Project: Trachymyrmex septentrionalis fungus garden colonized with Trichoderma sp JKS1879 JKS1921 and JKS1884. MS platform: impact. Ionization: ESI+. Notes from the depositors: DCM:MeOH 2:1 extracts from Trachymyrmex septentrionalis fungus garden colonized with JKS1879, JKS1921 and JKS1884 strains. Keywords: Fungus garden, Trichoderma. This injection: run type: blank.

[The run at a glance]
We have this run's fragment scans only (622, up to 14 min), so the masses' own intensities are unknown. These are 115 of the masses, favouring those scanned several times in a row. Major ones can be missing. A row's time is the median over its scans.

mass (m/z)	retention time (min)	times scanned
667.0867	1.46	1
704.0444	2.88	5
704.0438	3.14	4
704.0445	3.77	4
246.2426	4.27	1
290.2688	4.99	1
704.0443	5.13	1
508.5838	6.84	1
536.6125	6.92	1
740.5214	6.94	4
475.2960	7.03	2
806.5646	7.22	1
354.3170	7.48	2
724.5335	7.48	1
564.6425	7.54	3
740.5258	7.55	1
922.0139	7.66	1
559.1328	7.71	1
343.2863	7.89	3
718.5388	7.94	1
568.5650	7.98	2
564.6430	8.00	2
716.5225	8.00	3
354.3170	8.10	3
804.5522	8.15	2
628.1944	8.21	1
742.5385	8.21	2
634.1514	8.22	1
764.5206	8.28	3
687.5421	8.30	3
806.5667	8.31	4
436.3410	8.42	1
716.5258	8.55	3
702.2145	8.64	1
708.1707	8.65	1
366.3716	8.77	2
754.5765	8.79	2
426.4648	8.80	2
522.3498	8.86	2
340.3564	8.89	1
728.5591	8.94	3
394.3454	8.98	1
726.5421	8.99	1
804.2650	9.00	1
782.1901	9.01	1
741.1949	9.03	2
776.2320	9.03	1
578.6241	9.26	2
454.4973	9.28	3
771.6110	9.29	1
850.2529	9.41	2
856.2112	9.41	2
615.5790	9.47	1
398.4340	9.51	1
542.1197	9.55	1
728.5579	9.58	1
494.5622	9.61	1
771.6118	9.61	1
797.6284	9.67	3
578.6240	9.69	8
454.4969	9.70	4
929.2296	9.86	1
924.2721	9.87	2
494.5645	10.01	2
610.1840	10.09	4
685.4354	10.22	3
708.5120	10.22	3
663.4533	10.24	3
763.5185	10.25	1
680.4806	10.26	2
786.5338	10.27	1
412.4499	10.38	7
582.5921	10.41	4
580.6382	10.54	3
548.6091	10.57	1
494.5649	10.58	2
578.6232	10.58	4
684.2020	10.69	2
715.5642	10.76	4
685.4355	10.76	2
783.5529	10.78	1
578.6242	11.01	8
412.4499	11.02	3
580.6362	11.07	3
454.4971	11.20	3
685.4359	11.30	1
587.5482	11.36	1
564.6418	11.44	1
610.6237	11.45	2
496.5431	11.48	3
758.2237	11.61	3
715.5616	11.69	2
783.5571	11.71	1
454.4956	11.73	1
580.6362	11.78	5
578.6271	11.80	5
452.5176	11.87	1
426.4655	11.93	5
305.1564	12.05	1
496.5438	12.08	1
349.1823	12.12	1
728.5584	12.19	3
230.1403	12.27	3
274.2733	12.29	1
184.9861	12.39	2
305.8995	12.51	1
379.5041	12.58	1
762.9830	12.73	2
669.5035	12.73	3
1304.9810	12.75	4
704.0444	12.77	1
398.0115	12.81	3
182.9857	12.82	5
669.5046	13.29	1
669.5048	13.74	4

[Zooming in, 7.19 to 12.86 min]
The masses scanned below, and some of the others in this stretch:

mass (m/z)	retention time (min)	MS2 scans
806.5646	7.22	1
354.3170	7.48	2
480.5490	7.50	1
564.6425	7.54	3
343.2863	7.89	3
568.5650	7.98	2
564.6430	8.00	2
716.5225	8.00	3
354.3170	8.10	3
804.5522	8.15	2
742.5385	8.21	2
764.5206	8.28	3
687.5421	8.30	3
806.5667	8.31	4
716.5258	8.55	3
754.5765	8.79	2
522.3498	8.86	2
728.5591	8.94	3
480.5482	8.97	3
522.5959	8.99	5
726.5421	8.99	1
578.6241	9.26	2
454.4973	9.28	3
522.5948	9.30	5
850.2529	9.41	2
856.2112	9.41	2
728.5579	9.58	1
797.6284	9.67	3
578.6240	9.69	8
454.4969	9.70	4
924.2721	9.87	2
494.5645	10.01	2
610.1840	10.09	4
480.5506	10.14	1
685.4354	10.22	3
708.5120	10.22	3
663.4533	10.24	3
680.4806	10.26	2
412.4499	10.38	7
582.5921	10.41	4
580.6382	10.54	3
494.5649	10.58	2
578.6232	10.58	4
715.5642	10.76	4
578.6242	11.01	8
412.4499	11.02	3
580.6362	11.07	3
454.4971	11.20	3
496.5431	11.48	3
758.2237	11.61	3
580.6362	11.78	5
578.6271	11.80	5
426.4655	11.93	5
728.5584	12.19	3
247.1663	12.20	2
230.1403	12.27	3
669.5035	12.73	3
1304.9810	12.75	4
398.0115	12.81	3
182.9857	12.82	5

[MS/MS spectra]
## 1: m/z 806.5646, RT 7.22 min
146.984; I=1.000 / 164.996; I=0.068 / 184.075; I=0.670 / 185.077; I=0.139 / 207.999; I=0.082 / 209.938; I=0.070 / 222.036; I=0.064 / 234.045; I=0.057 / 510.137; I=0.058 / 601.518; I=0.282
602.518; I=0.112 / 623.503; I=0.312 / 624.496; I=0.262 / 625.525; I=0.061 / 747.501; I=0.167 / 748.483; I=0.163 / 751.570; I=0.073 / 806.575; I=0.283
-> Likely the lipid PC 38:6 (C46H80NO8P, [M+H]+).
Assigned peaks: 146.984 C4H4O4P+; 164.996 C4H6O5P+; 184.075 C5H15NO4P+; 602.518 C38H68NO4+; 747.501 C43H72O8P+ (loss of C3H9N); 751.570 C44H80O7P+ (loss of C2HNO); 806.575 precursor

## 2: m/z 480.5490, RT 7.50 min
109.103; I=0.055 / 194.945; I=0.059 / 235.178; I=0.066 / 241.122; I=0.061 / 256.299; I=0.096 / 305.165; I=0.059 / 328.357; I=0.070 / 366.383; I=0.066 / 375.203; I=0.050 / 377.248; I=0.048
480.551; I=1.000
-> Tentative composition C33H70N+.

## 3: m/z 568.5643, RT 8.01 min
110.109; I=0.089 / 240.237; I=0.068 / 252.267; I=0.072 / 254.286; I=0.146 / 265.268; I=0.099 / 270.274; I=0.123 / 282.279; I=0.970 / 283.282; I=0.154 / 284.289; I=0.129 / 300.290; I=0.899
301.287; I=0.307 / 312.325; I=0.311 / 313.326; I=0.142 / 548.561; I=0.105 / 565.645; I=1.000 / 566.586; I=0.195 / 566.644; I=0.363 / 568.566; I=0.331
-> Likely formula C36H73NO3 ([M+H]+, ion C36H74NO3+).

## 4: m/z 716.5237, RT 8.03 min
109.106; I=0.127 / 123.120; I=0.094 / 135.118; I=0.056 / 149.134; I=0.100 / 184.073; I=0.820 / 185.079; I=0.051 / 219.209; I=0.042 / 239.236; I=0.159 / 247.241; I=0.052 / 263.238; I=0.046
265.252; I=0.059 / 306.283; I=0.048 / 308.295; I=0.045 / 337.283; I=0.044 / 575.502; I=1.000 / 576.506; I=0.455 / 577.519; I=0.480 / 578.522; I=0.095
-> Composition C39H75NO8P+; not identified further.
Assigned peaks: 135.118 C10H15+; 149.134 C11H17+; 184.073 C5H15NO4P+; 263.238 C18H31O+; 265.252 C18H33O+; 308.295 C20H38NO+; 577.519 C37H69O4+

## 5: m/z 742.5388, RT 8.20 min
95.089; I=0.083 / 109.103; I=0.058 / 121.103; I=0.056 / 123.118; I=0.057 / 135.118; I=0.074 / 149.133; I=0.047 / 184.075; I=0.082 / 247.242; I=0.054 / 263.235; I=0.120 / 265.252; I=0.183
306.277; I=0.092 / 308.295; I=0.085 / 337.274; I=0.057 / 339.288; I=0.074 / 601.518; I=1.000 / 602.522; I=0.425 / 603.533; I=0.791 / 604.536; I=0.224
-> Composition C41H77NO8P+; not identified further. Likely class: Glycerophospholipids.
Assigned peaks: 121.103 C9H13+; 123.118 C9H15+; 135.118 C10H15+; 149.133 C11H17+; 184.075 C5H15NO4P+; 247.242 C18H31+; 265.252 C18H33O+; 308.295 C20H38NO+; 337.274 C21H37O3+; 601.518 C39H69O4+

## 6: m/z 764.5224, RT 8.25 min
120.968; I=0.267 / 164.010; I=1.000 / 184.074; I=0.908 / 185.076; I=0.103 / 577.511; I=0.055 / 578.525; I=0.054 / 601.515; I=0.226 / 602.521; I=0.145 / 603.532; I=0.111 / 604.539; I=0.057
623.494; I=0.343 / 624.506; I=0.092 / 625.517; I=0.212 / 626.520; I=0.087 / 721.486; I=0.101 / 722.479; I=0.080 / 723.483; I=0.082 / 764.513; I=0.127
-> Composition C41H76NNaO8P+; not identified further.
Assigned peaks: 120.968 C2H2O4P+; 164.010 C2H8NNaO4P+; 602.521 C38H68NO4+; 624.506 C40H66NO4+; 721.486 C39H71NaO8P+ (loss of C2H5N); 722.479 C38H70NNaO8P+ (loss of C3H6)

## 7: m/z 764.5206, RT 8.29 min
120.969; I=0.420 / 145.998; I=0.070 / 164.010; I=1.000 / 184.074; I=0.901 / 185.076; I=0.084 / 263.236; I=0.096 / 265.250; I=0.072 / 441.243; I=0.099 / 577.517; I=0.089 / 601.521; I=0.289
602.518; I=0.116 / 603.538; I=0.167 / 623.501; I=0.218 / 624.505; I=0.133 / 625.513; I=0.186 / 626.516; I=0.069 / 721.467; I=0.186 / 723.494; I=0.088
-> Composition C41H76NNaO8P+; not identified further.
Assigned peaks: 120.969 C2H2O4P+; 145.998 C2H6NNaO3P+; 164.010 C2H8NNaO4P+; 263.236 C16H32NaO+; 265.250 C16H34NaO+; 623.501 C39H68NaO4+; 624.505 C40H66NO4+; 721.467 C38H69NNaO8P+•; 723.494 C39H73NaO8P+ (loss of C2H3N)

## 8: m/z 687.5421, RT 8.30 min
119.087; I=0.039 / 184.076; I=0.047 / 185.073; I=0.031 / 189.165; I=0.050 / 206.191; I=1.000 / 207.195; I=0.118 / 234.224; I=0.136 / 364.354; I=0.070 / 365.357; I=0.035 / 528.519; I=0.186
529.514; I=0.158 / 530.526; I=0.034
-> Likely the lipid PE-Cer 36:2;O2 (C38H75N2O6P, [M+H]+).
Assigned peaks: 189.165 C14H21+; 206.191 C14H24N+; 234.224 C16H28N+; 528.519 C36H66NO+

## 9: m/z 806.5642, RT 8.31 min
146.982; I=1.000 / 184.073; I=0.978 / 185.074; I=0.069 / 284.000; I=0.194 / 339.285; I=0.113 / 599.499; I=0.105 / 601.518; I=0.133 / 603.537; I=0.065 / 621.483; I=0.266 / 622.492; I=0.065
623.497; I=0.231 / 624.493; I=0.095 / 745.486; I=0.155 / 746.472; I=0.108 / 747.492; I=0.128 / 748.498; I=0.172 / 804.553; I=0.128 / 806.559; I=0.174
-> Tentative composition C46H81NO8P+. Likely class: Glycerophospholipids.
Assigned peaks: 184.073 C5H15NO4P+; 603.537 C39H71O4+; 621.483 C40H63NO4+•; 748.498 C42H71NO8P+ (loss of C4H10)

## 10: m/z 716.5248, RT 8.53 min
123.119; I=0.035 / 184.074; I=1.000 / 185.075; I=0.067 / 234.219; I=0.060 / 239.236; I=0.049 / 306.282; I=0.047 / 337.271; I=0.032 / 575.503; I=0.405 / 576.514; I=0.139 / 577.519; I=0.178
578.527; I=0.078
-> Composition C39H75NO8P+; not identified further. Likely class: Glycerophospholipids.
Assigned peaks: 184.074 C5H15NO4P+; 306.282 C20H36NO+; 575.503 C37H67O4+; 576.514 C33H71NO4P+; 577.519 C37H69O4+

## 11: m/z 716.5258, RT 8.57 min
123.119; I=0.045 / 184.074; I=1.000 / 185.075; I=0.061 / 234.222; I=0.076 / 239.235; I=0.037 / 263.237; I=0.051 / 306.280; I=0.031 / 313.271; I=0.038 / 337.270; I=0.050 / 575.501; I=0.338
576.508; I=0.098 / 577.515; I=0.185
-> Composition C39H75NO8P+; not identified further. Likely class: Glycerophospholipids.
Assigned peaks: 184.074 C5H15NO4P+; 234.222 C16H28N+; 263.237 C18H31O+

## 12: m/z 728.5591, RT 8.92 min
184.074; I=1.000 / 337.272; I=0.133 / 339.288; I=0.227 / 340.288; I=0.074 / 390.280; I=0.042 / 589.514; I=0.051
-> Composition C41H79NO7P+; not identified further.
Assigned peaks: 184.074 C5H15NO4P+; 340.288 C20H38NO3+

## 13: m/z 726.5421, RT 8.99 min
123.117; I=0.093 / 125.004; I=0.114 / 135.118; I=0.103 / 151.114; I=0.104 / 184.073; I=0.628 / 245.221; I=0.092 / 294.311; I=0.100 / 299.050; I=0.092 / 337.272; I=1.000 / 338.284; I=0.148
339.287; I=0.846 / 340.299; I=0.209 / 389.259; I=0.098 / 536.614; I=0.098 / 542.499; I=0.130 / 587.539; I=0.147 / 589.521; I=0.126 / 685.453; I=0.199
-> Composition C41H77NO7P+; not identified further.

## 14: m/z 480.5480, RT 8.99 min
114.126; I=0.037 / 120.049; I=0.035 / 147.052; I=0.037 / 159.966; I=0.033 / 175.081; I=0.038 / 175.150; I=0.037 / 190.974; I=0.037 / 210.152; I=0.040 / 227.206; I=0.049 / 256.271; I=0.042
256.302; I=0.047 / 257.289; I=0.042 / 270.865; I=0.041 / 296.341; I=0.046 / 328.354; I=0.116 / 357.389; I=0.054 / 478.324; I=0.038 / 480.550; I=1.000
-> Tentative composition C33H70N+. A better scan would help confirm this.

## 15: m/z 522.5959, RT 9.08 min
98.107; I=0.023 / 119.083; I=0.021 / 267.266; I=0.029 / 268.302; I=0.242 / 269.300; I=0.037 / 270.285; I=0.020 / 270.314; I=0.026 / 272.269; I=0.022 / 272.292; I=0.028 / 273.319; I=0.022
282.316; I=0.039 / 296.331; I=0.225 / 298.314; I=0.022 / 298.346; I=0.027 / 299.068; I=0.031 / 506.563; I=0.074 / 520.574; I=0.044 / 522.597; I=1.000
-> Composition C36H76N+; not identified further.
Chance of each structure for C36H76N [M]+: hexadecyl-dimethyl-octadecylazanium, CCCCCCCCCCCCCCCCCC[N+](C)(C)CCCCCCCCCCCCCCCC, p=0.07; trihexyl(octadecyl)azanium, CCCCCCCCCCCCCCCCCC[N+](CCCCCC)(CCCCCC)CCCCCC, p=0.04; other, p=0.89
Assigned peaks: 268.302 C18H38N+; 282.316 C19H40N+; 296.331 C20H42N+; 522.597 precursor

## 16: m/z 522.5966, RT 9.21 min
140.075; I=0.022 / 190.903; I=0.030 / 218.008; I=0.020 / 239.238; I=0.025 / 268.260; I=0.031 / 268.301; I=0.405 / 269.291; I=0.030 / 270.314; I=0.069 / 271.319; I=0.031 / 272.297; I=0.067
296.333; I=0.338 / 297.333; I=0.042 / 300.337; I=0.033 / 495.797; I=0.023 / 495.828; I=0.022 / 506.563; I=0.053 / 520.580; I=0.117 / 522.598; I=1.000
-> Composition C36H76N+; not identified further.
Chance of each structure for C36H76N [M]+: hexadecyl-dimethyl-octadecylazanium, CCCCCCCCCCCCCCCCCC[N+](C)(C)CCCCCCCCCCCCCCCC, p=0.09; trihexyl(octadecyl)azanium, CCCCCCCCCCCCCCCCCC[N+](CCCCCC)(CCCCCC)CCCCCC, p=0.03; other, p=0.88
Assigned peaks: 268.301 C18H38N+; 296.333 C20H42N+; 522.598 precursor

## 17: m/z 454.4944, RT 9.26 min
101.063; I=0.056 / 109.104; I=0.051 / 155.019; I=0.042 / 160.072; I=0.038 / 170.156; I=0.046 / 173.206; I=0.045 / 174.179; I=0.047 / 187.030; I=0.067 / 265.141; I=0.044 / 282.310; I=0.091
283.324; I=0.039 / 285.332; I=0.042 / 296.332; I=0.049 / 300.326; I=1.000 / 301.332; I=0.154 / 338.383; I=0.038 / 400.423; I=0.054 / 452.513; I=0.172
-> Tentative composition C30H64NO+.
Assigned peaks: 296.332 C20H42N+; 300.326 C19H42NO+

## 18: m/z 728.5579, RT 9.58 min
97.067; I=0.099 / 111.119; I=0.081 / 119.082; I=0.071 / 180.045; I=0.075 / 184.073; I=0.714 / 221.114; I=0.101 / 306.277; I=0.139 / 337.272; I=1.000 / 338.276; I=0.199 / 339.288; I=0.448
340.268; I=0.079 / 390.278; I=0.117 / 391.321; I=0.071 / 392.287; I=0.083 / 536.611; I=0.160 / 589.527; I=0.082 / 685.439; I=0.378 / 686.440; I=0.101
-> Composition C41H79NO7P+; not identified further.

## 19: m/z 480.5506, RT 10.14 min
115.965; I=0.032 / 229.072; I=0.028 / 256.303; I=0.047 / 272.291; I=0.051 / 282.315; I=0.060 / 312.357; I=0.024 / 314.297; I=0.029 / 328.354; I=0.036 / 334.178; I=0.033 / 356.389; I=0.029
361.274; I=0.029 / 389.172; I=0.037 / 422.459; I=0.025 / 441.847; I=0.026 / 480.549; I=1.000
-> Tentative composition C33H70N+.

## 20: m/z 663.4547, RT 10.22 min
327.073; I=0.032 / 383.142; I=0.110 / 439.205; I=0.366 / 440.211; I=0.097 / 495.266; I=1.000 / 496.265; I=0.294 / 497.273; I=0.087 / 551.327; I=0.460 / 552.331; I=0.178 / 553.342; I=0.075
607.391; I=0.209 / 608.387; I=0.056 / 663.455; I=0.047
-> Tris(2,4-di-tert-butylphenyl)phosphate, C42H63O4P, [M+H]+, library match (level 2). SMILES CC(C)(C)c1ccc(OP(=O)(Oc2ccc(C(C)(C)C)cc2C(C)(C)C)Oc2ccc(C(C)(C)C)cc2C(C)(C)C)c(C(C)(C)C)c1.
Assigned peaks: 383.142 C22H24O4P+; 439.205 C26H32O4P+; 495.266 C30H40O4P+; 551.327 C34H48O4P+; 607.391 C38H56O4P+ (loss of C4H8); 663.455 precursor

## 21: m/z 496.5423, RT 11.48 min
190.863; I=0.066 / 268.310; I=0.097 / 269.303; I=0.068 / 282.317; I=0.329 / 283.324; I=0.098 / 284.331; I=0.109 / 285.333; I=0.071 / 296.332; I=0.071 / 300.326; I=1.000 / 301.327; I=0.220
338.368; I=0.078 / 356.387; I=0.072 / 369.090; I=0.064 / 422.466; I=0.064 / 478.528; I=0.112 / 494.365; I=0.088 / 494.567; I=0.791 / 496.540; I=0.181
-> Composition C33H70NO+; not identified further.
Assigned peaks: 282.317 C19H40N+; 284.331 C19H42N+; 296.332 C20H42N+; 300.326 C19H42NO+

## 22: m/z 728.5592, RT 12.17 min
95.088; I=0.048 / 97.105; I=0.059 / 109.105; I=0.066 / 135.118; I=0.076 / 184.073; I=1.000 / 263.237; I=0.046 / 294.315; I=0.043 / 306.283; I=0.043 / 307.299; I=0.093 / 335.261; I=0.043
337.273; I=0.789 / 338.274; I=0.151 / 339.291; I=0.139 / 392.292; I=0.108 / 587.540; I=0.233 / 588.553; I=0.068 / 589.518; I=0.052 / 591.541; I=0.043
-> Composition C41H79NO7P+; not identified further. Likely class: Glycerophospholipids.
Assigned peaks: 135.118 C10H15+; 184.073 C5H15NO4P+; 263.237 C18H31O+; 294.315 C20H40N+; 306.283 C20H36NO+; 307.299 C21H39O+; 335.261 C21H35O3+; 339.291 C21H39O3+; 392.292 C20H43NO4P+; 587.540 C39H71O3+; 588.553 C35H75NO3P+; 591.541 C38H71O4+

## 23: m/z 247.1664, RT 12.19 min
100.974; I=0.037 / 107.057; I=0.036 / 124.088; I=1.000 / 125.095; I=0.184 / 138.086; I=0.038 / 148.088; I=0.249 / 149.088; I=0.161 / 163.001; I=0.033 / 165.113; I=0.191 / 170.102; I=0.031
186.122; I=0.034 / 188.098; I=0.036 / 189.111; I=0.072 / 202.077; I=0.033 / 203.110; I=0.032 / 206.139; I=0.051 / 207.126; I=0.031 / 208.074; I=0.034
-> Composition C12H19N6+; not identified further. Another ion of the same compound would help confirm this.
Assigned peaks: 124.088 C6H10N3+; 148.088 C8H10N3+ (loss of C4H9N3)

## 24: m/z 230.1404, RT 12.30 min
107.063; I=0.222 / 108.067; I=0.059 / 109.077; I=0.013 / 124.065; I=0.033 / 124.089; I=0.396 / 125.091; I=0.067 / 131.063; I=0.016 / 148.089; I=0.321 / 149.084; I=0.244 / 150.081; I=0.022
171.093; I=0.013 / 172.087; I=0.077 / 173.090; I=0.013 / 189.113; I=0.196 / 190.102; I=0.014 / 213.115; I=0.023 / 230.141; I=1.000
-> Composition C12H16N5+; not identified further. Likely class: Diazines.
Assigned peaks: 124.089 C6H10N3+; 148.089 C8H10N3+ (loss of C4H6N2); 149.084 C7H9N4+ (loss of C5H7N); 172.087 C10H10N3+ (loss of C2H6N2); 189.113 C10H13N4+ (loss of C2H3N); 213.115 C12H13N4+ (loss of NH3); 230.141 precursor

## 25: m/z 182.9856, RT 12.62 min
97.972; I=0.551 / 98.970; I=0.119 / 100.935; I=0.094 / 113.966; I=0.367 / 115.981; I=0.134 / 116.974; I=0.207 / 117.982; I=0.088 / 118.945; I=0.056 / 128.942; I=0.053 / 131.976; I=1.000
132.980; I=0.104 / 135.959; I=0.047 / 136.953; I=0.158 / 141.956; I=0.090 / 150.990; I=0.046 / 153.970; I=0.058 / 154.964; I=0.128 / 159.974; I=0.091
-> Reads as inorganic or metal-containing ion.

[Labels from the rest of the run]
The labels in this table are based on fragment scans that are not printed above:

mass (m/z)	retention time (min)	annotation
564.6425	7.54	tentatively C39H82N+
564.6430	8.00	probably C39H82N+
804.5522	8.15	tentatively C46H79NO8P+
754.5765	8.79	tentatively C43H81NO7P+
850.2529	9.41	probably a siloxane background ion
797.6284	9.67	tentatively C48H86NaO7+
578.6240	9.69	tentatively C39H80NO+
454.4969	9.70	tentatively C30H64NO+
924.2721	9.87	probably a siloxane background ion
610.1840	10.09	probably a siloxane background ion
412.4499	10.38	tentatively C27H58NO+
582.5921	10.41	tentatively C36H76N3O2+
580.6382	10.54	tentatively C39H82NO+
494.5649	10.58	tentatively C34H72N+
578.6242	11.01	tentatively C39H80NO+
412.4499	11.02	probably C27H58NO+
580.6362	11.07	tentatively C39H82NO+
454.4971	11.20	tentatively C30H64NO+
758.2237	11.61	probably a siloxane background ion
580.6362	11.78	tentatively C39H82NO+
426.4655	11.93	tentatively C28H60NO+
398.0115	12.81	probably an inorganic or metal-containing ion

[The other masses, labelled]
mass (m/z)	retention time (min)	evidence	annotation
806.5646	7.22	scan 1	likely PC 38:6, C46H80NO8P [M+H]+
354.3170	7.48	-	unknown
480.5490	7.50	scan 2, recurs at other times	tentatively C33H70N+ (perhaps background, or a peak's tail)
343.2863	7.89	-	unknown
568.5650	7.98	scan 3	probably C36H73NO3 [M+H]+
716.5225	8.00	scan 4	C39H75NO8P+
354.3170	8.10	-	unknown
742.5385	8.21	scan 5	C41H77NO8P+
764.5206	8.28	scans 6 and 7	C41H76NNaO8P+
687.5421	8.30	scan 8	likely PE-Cer 36:2;O2, C38H75N2O6P [M+H]+
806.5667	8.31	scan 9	tentatively C46H81NO8P+
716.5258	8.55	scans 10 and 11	C39H75NO8P+
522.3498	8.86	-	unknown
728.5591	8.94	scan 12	C41H79NO7P+
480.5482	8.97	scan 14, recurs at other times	tentatively C33H70N+ (perhaps background, or a peak's tail)
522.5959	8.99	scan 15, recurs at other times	C36H76N+ (perhaps background, or a peak's tail)
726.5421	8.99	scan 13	probably C41H77NO7P+
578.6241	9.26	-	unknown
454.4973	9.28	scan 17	tentatively C30H64NO+
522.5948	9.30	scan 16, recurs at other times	C36H76N+ (perhaps background, or a peak's tail)
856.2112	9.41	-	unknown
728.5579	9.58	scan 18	probably C41H79NO7P+
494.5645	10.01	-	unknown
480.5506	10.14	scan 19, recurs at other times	tentatively C33H70N+ (perhaps background, or a peak's tail)
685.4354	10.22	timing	probably [M+Na]+ of the molecule that gives 663.4533 (putatively Tris(2,4-di-tert-butylphenyl)phosphate), usually a lab contaminant
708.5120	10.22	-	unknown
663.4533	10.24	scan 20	putatively Tris(2,4-di-tert-butylphenyl)phosphate, C42H63O4P [M+H]+, usually a lab contaminant
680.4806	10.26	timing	probably [M+NH4]+ of the molecule that gives 663.4533 (putatively Tris(2,4-di-tert-butylphenyl)phosphate), usually a lab contaminant
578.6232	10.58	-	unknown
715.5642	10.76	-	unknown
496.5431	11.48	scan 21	C33H70NO+
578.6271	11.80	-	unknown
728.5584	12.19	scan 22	C41H79NO7P+
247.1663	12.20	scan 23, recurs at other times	probably C12H19N6+ (perhaps background, or a peak's tail)
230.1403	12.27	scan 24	C12H16N5+
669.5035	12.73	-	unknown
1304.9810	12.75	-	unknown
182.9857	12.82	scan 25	probably an inorganic or metal-containing ion

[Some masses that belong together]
- At 10.24 min, 3 masses probably come from one molecule, putatively Tris(2,4-di-tert-butylphenyl)phosphate (C42H63O4P), usually a lab contaminant: 663.4533 [M+H]+, 685.4354 [M+Na]+ and 680.4806 [M+NH4]+.